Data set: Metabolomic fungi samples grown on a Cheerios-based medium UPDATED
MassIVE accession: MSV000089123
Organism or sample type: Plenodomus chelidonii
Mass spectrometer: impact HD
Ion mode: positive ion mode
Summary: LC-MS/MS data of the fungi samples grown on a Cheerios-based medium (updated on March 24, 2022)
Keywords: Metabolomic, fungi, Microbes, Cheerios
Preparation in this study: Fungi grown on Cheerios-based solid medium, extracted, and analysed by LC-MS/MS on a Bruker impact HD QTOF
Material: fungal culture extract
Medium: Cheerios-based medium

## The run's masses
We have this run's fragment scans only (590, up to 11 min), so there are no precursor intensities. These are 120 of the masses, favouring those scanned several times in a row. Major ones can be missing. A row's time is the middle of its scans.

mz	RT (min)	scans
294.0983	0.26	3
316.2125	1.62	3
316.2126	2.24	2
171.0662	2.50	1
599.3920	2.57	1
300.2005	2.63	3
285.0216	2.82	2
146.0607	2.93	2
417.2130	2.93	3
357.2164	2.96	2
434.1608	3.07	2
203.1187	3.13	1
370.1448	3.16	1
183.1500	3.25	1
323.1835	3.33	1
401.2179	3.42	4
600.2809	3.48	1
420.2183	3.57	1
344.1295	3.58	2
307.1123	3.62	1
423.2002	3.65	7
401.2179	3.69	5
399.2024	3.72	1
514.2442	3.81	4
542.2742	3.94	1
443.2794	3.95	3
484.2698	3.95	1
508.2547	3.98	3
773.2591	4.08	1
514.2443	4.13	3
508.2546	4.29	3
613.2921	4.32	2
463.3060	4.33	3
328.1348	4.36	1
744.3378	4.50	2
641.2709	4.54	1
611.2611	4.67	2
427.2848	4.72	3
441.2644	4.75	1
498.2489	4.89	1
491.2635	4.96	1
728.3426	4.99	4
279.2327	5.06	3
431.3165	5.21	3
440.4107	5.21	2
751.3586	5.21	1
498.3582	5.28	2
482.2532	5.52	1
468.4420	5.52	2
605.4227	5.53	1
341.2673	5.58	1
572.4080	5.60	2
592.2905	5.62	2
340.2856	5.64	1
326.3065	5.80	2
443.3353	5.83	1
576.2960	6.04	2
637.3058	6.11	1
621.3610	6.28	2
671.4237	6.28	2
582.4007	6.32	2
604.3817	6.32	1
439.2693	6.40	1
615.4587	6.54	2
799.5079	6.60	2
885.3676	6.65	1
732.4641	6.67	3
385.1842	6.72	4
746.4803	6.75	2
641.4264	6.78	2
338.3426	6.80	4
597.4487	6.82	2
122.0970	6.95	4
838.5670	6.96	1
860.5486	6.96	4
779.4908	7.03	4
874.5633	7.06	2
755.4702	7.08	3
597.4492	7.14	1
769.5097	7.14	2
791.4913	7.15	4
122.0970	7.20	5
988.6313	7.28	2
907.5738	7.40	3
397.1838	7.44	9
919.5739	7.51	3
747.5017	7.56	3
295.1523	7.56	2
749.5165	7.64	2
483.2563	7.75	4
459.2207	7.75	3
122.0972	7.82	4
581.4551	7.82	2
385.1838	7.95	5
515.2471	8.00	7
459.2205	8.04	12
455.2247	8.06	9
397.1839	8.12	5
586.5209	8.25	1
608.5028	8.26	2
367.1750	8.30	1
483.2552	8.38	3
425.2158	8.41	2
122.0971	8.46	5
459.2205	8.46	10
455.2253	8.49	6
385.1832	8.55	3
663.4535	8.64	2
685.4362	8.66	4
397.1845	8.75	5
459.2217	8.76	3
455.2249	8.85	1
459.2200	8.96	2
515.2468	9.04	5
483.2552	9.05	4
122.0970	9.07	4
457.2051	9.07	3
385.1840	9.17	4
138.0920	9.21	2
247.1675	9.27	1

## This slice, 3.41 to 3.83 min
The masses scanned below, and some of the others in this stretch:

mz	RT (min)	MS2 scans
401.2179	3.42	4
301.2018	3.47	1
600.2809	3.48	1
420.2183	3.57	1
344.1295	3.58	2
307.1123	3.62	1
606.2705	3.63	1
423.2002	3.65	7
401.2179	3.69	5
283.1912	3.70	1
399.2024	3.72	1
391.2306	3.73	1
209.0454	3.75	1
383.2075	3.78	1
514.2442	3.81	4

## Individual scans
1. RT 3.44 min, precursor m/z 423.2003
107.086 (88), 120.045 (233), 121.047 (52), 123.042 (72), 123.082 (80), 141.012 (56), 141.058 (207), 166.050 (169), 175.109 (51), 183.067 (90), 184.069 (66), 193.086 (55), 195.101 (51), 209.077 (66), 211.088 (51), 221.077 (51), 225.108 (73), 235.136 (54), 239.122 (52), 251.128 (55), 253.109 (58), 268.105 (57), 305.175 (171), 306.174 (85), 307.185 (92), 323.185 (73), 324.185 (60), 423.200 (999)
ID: Composition C20H32NaO8+; not identified further. This ion alone may not settle the call.

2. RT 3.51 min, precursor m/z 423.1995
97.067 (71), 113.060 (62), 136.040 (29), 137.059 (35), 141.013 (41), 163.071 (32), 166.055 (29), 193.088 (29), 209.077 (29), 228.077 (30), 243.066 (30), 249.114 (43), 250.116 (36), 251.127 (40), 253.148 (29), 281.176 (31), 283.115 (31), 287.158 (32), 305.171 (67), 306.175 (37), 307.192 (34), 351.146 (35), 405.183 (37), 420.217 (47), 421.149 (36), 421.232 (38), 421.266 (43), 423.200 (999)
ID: Ion formula probably C20H32NaO8+.

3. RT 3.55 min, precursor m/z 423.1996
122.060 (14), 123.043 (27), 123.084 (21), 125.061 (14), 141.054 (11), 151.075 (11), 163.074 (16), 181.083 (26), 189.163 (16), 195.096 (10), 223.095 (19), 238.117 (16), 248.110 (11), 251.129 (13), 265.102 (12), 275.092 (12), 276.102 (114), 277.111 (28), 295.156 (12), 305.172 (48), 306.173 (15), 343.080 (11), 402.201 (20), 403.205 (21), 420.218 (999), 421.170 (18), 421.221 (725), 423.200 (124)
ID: Composition C20H32NaO8+; not identified further. This ion alone may not settle the call. Some main peaks are unassigned, so the spectrum may be mixed.

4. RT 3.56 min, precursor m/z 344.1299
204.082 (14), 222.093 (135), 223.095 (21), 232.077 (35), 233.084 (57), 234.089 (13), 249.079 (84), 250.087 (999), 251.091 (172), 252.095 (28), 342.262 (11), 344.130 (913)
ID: C22H18NO3+; most likely C22H17NO3 as [M+H]+. No structure assigned.
Peak formulas, by exact mass:
222.093 C15H12NO+ loss of C7H6O2
250.087 C16H12NO2+ loss of C6H6O
344.130 C22H18NO3+ precursor

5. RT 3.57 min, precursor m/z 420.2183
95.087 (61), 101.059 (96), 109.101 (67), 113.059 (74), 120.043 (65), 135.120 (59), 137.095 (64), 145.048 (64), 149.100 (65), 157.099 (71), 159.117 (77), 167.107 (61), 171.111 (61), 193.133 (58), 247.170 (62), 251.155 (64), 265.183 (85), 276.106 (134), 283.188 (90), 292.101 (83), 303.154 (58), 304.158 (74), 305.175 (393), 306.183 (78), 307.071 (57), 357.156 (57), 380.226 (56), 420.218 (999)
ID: Candidate ion formulas, none certain: C18H34N3O6S+, score 0.08.

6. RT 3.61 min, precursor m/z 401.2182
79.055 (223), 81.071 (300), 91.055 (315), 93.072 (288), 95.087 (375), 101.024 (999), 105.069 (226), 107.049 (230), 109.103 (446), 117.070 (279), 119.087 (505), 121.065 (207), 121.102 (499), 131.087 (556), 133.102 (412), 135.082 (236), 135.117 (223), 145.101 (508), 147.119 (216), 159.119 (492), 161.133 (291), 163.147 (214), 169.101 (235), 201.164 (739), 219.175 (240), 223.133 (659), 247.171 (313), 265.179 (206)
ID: C20H33O8+; most likely C20H32O8 as [M+H]+. No structure assigned.
Peak formulas, by exact mass:
79.055 C6H7+
81.071 C6H9+
91.055 C7H7+
101.024 C4H5O3+
107.049 C7H7O+
109.103 C8H13+
117.070 C9H9+
119.087 C9H11+
121.065 C8H9O+
121.102 C9H13+
131.087 C10H11+
133.102 C10H13+
135.082 C9H11O+
135.117 C10H15+
159.119 C12H15+
161.133 C12H17+
201.164 C15H21+
219.175 C15H23O+ loss of C5H10O7
223.133 C13H19O3+ loss of C7H14O5
247.171 C16H23O2+ loss of C4H10O6
Structure candidates for C20H32O8 [M+H]+, most likely first:
Berkeleylactone G, CC1OC(=O)C=CC(O)C(OC(=O)CCC(=O)O)CCCCCCCCC1O: 24%
Mangiferaelactone, CCCCCCCC1OC(=O)CCC(OC(=O)CCC(=O)O)C=CC(O)C1O: 9%
Berkeleylactone H, O=C(O)CCC(=O)OC1CCCCCCCCCC(CO)OC(=O)C=CC1O: 7%
none of these: 60%

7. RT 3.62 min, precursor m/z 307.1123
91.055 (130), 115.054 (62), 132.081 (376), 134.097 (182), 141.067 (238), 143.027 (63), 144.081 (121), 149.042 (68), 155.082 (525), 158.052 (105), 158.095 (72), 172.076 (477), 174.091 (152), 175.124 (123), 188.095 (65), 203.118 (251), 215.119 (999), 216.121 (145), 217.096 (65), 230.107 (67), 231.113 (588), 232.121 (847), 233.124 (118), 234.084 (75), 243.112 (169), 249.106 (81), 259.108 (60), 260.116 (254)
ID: C15H19N2O3S+; most likely C15H18N2O3S as [M+H]+. No structure assigned.
Peak formulas, by exact mass:
91.055 C7H7+
115.054 C9H7+ loss of C6H12N2O3S
132.081 C9H10N+ loss of C6H9NO3S
134.097 C9H12N+ loss of C6H7NO3S
141.067 C6H9N2O2+ loss of C9H10OS
143.027 C5H7N2OS+ loss of C10H12O2
144.081 C10H10N+ loss of C5H9NO3S
149.042 C9H9S+ loss of C6H10N2O3
155.082 C7H11N2O2+ loss of C8H8OS
172.076 C11H10NO+ loss of C4H9NO2S
174.091 C11H12NO+ loss of C4H7NO2S
175.124 C11H15N2+ loss of C4H4O3S
203.118 C12H15N2O+ loss of C3H4O2S
215.119 C13H15N2O+ loss of C2H4O2S
231.113 C13H15N2O2+ loss of C2H4OS
232.121 C13H16N2O2+•
249.106 C13H17N2OS+ loss of C2H2O2
259.108 C14H15N2O3+ loss of CH4S
260.116 C14H16N2O3+•
Structure candidates for C15H18N2O3S [M+H]+, most likely first:
CSC1(CO)C(=O)N(C)C(=Cc2ccccc2)C(=O)N1C: 46%
none of these: 54%

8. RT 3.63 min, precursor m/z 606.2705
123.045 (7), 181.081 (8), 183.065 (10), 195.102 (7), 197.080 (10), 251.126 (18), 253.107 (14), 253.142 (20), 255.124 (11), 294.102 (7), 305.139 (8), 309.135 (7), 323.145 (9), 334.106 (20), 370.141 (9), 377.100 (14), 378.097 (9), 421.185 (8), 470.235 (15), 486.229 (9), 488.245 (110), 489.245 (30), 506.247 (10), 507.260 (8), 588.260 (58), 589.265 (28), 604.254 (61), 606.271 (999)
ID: Precursor loses H2O to 588.260.

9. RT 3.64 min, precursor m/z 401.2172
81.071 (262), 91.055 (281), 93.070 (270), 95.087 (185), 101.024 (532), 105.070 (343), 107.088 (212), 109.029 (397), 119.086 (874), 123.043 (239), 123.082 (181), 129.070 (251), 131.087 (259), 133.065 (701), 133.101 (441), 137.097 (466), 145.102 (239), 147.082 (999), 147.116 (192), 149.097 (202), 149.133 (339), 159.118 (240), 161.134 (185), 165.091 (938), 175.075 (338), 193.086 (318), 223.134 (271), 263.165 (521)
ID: C20H33O8+; most likely C20H32O8 as [M+H]+. No structure assigned. This scan alone may not settle the call.
Peak formulas, by exact mass:
81.071 C6H9+
91.055 C7H7+
93.070 C7H9+
95.087 C7H11+
101.024 C4H5O3+
105.070 C8H9+
109.029 C6H5O2+
119.086 C9H11+
123.082 C8H11O+
129.070 C10H9+
131.087 C10H11+
133.065 C9H9O+
133.101 C10H13+
137.097 C9H13O+
145.102 C11H13+
147.082 C10H11O+
149.097 C10H13O+
149.133 C11H17+
159.118 C12H15+
161.134 C12H17+
165.091 C10H13O2+
193.086 C11H13O3+
223.134 C13H19O3+ loss of C7H14O5
263.165 C16H23O3+ loss of C4H10O5
Structure candidates for C20H32O8 [M+H]+, most likely first:
Berkeleylactone G, CC1OC(=O)C=CC(O)C(OC(=O)CCC(=O)O)CCCCCCCCC1O: 22%
Mangiferaelactone, CCCCCCCC1OC(=O)CCC(OC(=O)CCC(=O)O)C=CC(O)C1O: 8%
Berkeleylactone H, O=C(O)CCC(=O)OC1CCCCCCCCCC(CO)OC(=O)C=CC1O: 7%
none of these: 63%

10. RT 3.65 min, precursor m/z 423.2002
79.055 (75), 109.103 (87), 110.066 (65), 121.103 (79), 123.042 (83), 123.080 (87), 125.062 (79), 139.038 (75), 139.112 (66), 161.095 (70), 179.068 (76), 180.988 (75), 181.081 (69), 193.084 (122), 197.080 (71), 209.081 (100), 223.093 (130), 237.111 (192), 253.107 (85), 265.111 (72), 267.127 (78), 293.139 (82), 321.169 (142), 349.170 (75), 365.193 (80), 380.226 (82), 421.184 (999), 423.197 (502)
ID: Appears at about the same time as scan 6, and together they fit one molecule, C20H32O8, as [M+H]+ there and [M+Na]+ here. Going by this scan only: By mass alone: 79.055 C6H7+.

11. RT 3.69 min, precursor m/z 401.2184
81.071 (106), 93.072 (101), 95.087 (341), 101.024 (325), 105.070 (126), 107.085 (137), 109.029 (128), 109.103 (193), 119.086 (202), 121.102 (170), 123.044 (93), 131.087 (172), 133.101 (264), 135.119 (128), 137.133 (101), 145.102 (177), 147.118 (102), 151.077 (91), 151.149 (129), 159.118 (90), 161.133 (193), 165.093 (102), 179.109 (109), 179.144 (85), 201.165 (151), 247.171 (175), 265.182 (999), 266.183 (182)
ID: C20H33O8+; most likely C20H32O8 as [M+H]+. No structure assigned.
Peak formulas, by exact mass:
95.087 C7H11+
101.024 C4H5O3+
105.070 C8H9+
109.029 C6H5O2+
119.086 C9H11+
121.102 C9H13+
131.087 C10H11+
133.101 C10H13+
137.133 C10H17+
145.102 C11H13+
147.118 C11H15+
151.149 C11H19+
159.118 C12H15+
161.133 C12H17+
165.093 C10H13O2+
179.144 C12H19O+
201.165 C15H21+
247.171 C16H23O2+ loss of C4H10O6
265.182 C16H25O3+ loss of C4H8O5
Structure candidates for C20H32O8 [M+H]+, most likely first:
Berkeleylactone G, CC1OC(=O)C=CC(O)C(OC(=O)CCC(=O)O)CCCCCCCCC1O: 24%
Mangiferaelactone, CCCCCCCC1OC(=O)CCC(OC(=O)CCC(=O)O)C=CC(O)C1O: 9%
Berkeleylactone H, O=C(O)CCC(=O)OC1CCCCCCCCCC(CO)OC(=O)C=CC1O: 7%
none of these: 60%

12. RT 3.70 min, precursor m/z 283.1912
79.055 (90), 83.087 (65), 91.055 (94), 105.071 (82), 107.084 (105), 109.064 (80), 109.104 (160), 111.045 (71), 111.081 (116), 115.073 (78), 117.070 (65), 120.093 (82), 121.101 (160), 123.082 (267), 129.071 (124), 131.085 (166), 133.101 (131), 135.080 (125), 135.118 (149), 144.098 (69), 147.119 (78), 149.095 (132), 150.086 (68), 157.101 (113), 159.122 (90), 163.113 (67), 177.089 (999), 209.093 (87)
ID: Ion formula probably C16H27O4+.

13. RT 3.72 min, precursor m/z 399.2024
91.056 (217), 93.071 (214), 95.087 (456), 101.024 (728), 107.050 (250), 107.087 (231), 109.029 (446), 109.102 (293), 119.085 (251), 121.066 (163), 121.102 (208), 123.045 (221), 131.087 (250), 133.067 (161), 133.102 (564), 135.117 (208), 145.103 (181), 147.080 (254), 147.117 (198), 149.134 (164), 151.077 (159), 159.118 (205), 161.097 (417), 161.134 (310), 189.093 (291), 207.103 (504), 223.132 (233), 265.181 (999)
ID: Ion formula probably C20H31O8+.
Peak formulas, by exact mass:
93.071 C7H9+
101.024 C4H5O3+
107.050 C7H7O+
107.087 C8H11+
109.029 C6H5O2+
109.102 C8H13+
119.085 C9H11+
121.066 C8H9O+
121.102 C9H13+
131.087 C10H11+
133.102 C10H13+
135.117 C10H15+
147.080 C10H11O+
147.117 C11H15+
149.134 C11H17+
159.118 C12H15+
161.097 C11H13O+
161.134 C12H17+
189.093 C12H13O2+
207.103 C12H15O3+ loss of C8H16O5
265.181 C16H25O3+ loss of C4H6O5

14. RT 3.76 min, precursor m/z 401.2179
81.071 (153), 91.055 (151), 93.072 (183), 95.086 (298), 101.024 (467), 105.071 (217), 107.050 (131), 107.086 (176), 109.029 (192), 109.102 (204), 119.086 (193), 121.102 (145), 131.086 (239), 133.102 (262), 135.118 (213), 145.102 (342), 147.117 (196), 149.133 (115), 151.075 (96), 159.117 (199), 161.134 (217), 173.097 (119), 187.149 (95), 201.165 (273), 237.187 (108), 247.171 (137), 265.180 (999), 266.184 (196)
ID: C20H33O8+; most likely C20H32O8 as [M+H]+. No structure assigned.
Peak formulas, by exact mass:
81.071 C6H9+
91.055 C7H7+
95.086 C7H11+
101.024 C4H5O3+
105.071 C8H9+
107.050 C7H7O+
107.086 C8H11+
109.029 C6H5O2+
109.102 C8H13+
119.086 C9H11+
121.102 C9H13+
131.086 C10H11+
133.102 C10H13+
135.118 C10H15+
145.102 C11H13+
147.117 C11H15+
149.133 C11H17+
151.075 C9H11O2+
159.117 C12H15+
161.134 C12H17+
173.097 C12H13O+
187.149 C14H19+
201.165 C15H21+
237.187 C15H25O2+ loss of C5H8O6
247.171 C16H23O2+ loss of C4H10O6
265.180 C16H25O3+ loss of C4H8O5
Structure candidates for C20H32O8 [M+H]+, most likely first:
Berkeleylactone G, CC1OC(=O)C=CC(O)C(OC(=O)CCC(=O)O)CCCCCCCCC1O: 24%
Mangiferaelactone, CCCCCCCC1OC(=O)CCC(OC(=O)CCC(=O)O)C=CC(O)C1O: 9%
Berkeleylactone H, O=C(O)CCC(=O)OC1CCCCCCCCCC(CO)OC(=O)C=CC1O: 7%
none of these: 60%

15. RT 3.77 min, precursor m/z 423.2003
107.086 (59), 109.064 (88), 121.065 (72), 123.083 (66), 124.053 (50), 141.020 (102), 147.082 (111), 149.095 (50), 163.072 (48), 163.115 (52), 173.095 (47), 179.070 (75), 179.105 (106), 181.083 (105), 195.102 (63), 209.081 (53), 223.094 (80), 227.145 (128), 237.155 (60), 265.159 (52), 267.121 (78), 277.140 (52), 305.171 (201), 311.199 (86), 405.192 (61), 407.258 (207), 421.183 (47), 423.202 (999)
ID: Comes out with scan 6, and together they fit one molecule, C20H32O8, as [M+H]+ there and [M+Na]+ here. The ion is then C20H32NaO8+.
Peak formulas, by exact mass:
107.086 C8H11+
121.065 C8H9O+
124.053 C7H8O2+•
141.020 C6H5O4+
147.082 C10H11O+
149.095 C8H14NaO+
173.095 C10H14NaO+
179.070 C8H12NaO3+
179.105 C9H16NaO2+
195.102 C11H15O3+
227.145 C16H19O+
265.159 C19H21O+
267.121 C12H20NaO5+ loss of C8H12O3
311.199 C19H28NaO2+ loss of CH4O6
405.192 C20H30NaO7+ loss of H2O
423.202 C20H32NaO8+ precursor

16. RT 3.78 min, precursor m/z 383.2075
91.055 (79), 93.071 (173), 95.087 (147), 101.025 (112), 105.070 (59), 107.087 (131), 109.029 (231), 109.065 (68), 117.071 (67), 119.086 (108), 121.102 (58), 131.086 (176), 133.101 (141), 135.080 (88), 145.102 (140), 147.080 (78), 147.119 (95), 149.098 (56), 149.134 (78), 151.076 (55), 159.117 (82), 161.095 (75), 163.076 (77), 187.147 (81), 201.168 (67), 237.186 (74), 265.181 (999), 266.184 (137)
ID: Ion formula probably C20H31O7+.
Peak formulas, by exact mass:
91.055 C7H7+
93.071 C7H9+
95.087 C7H11+
105.070 C8H9+
107.087 C8H11+
109.029 C6H5O2+
109.065 C7H9O+
117.071 C9H9+
119.086 C9H11+
121.102 C9H13+
131.086 C10H11+
133.101 C10H13+
135.080 C9H11O+
145.102 C11H13+
147.119 C11H15+
149.098 C10H13O+
149.134 C11H17+
151.076 C9H11O2+
159.117 C12H15+
163.076 C10H11O2+
237.186 C15H25O2+ loss of C5H6O5
265.181 C16H25O3+ loss of C4H6O4

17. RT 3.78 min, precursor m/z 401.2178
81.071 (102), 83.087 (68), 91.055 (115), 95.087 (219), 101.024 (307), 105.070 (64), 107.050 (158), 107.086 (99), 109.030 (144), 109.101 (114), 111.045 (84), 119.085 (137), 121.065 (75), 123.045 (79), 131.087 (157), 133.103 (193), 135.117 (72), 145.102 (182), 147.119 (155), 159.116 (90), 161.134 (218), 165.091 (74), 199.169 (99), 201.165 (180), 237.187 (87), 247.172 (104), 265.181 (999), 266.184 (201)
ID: C20H33O8+; most likely C20H32O8 as [M+H]+. No structure assigned.
Peak formulas, by exact mass:
81.071 C6H9+
83.087 C6H11+
91.055 C7H7+
95.087 C7H11+
101.024 C4H5O3+
105.070 C8H9+
107.050 C7H7O+
107.086 C8H11+
109.030 C6H5O2+
109.101 C8H13+
111.045 C6H7O2+
119.085 C9H11+
121.065 C8H9O+
131.087 C10H11+
133.103 C10H13+
135.117 C10H15+
145.102 C11H13+
161.134 C12H17+
201.165 C15H21+
237.187 C15H25O2+ loss of C5H8O6
265.181 C16H25O3+ loss of C4H8O5
Structure candidates for C20H32O8 [M+H]+, most likely first:
Berkeleylactone G, CC1OC(=O)C=CC(O)C(OC(=O)CCC(=O)O)CCCCCCCCC1O: 24%
Mangiferaelactone, CCCCCCCC1OC(=O)CCC(OC(=O)CCC(=O)O)C=CC(O)C1O: 9%
Berkeleylactone H, O=C(O)CCC(=O)OC1CCCCCCCCCC(CO)OC(=O)C=CC1O: 7%
none of these: 60%

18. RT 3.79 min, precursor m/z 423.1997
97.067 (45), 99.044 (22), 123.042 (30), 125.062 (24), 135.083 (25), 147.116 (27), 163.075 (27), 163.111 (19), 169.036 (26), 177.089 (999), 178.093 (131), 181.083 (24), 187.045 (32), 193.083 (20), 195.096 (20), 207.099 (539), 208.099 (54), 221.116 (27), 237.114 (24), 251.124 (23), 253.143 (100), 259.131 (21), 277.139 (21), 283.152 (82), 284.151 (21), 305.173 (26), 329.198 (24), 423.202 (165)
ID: Elutes with scan 6, and the two masses fit one molecule, C20H32O8, as [M+H]+ there and [M+Na]+ here. So this ion is probably C20H32NaO8+.
Peak formulas, by exact mass:
177.089 C9H14NaO2+
207.099 C10H16NaO3+
253.143 C12H22NaO4+ loss of C8H10O4
283.152 C13H24NaO5+ loss of C7H8O3
423.202 C20H32NaO8+ precursor

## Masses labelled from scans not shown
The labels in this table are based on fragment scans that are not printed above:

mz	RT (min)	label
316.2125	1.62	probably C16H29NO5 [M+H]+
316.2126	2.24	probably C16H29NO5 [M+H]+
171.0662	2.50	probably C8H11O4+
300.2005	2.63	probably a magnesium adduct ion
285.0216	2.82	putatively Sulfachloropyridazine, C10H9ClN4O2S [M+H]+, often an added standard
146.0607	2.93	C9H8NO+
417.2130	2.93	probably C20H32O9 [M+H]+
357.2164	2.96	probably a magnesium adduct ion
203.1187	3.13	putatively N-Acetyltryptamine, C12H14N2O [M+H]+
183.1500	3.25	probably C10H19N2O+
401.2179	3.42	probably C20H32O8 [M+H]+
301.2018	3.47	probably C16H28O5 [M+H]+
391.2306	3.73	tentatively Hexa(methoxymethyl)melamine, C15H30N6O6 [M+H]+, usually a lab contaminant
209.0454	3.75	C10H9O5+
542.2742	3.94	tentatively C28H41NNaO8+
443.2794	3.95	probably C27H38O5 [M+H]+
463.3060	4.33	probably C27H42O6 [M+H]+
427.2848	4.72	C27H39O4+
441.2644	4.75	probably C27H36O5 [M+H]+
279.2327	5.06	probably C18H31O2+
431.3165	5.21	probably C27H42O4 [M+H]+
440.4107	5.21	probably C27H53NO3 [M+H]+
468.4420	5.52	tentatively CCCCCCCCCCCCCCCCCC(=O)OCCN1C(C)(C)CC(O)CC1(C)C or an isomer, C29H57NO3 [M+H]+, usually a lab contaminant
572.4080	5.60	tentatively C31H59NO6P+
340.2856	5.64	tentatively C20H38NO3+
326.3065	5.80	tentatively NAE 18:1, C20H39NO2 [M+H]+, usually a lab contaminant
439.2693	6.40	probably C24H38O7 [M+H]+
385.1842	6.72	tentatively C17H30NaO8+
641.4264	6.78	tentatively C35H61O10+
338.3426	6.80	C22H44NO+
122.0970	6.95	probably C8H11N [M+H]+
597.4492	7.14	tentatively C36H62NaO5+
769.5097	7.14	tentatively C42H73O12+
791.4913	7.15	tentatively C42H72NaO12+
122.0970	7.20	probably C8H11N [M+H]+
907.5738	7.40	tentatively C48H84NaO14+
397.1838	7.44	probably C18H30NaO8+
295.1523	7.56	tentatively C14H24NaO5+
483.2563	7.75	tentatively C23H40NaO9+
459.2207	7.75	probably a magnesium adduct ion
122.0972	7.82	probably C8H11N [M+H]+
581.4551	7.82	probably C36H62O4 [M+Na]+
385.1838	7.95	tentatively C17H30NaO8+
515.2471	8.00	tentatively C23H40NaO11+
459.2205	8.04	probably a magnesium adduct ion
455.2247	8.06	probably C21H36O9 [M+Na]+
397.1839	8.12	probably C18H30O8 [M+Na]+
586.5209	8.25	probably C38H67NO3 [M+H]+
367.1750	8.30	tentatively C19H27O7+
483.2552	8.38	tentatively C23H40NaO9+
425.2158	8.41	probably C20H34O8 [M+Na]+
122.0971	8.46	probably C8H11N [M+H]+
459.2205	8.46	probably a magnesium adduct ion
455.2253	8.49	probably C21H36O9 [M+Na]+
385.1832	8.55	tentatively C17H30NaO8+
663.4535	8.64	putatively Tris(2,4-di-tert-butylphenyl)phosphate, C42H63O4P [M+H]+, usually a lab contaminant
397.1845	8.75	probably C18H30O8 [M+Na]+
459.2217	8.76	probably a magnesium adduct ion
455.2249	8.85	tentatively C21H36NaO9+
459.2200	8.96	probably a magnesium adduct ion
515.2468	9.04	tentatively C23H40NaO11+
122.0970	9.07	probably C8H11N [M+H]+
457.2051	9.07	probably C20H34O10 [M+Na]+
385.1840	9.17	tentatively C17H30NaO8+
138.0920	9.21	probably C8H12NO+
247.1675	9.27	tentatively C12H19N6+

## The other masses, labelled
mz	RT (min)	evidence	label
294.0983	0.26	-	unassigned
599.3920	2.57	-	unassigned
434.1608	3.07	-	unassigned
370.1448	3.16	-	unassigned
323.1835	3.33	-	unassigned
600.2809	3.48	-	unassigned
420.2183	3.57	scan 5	unassigned
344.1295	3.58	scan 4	probably C22H17NO3 [M+H]+
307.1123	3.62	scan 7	probably C15H18N2O3S [M+H]+
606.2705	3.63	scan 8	unassigned
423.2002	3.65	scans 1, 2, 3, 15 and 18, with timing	probably [M+Na]+ of the molecule that gives 401.2179 (C20H32O8)
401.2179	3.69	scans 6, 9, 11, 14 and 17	probably C20H32O8 [M+H]+
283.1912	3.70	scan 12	tentatively C16H27O4+
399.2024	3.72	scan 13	tentatively C20H31O8+
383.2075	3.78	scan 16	tentatively C20H31O7+
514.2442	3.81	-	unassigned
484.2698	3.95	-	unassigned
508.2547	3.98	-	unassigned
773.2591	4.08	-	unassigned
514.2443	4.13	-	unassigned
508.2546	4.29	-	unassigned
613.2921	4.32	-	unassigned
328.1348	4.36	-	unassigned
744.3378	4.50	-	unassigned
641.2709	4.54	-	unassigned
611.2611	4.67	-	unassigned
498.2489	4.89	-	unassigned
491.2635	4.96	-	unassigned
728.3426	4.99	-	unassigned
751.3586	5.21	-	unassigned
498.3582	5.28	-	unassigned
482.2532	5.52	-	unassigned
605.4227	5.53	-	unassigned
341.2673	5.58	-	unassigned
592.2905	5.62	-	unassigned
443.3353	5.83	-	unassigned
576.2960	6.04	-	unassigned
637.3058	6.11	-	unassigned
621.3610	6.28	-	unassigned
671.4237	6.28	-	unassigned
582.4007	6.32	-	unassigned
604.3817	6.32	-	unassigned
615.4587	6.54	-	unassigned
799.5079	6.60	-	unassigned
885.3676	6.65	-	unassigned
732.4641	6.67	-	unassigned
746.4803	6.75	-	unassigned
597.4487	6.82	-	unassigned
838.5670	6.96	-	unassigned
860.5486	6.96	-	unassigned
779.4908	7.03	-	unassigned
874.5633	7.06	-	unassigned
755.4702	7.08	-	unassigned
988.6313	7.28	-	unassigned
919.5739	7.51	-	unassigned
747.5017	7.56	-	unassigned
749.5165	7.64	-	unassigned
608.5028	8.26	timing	probably [M+Na]+ of the molecule that gives 586.5209 (C38H67NO3)
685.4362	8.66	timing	probably [M+Na]+ of the molecule that gives 663.4535 (putatively Tris(2,4-di-tert-butylphenyl)phosphate), usually a lab contaminant
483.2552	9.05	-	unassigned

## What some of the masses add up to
- At 3.69 min, 2 masses probably come from one molecule, C20H32O8: 401.2179 [M+H]+ and 423.2002 [M+Na]+.
- At 8.25 min, 2 masses probably come from one molecule, C38H67NO3: 586.5209 [M+H]+ and 608.5028 [M+Na]+.
- At 8.64 min, 2 masses probably come from one molecule, putatively Tris(2,4-di-tert-butylphenyl)phosphate (C42H63O4P), usually a lab contaminant: 663.4535 [M+H]+ and 685.4362 [M+Na]+.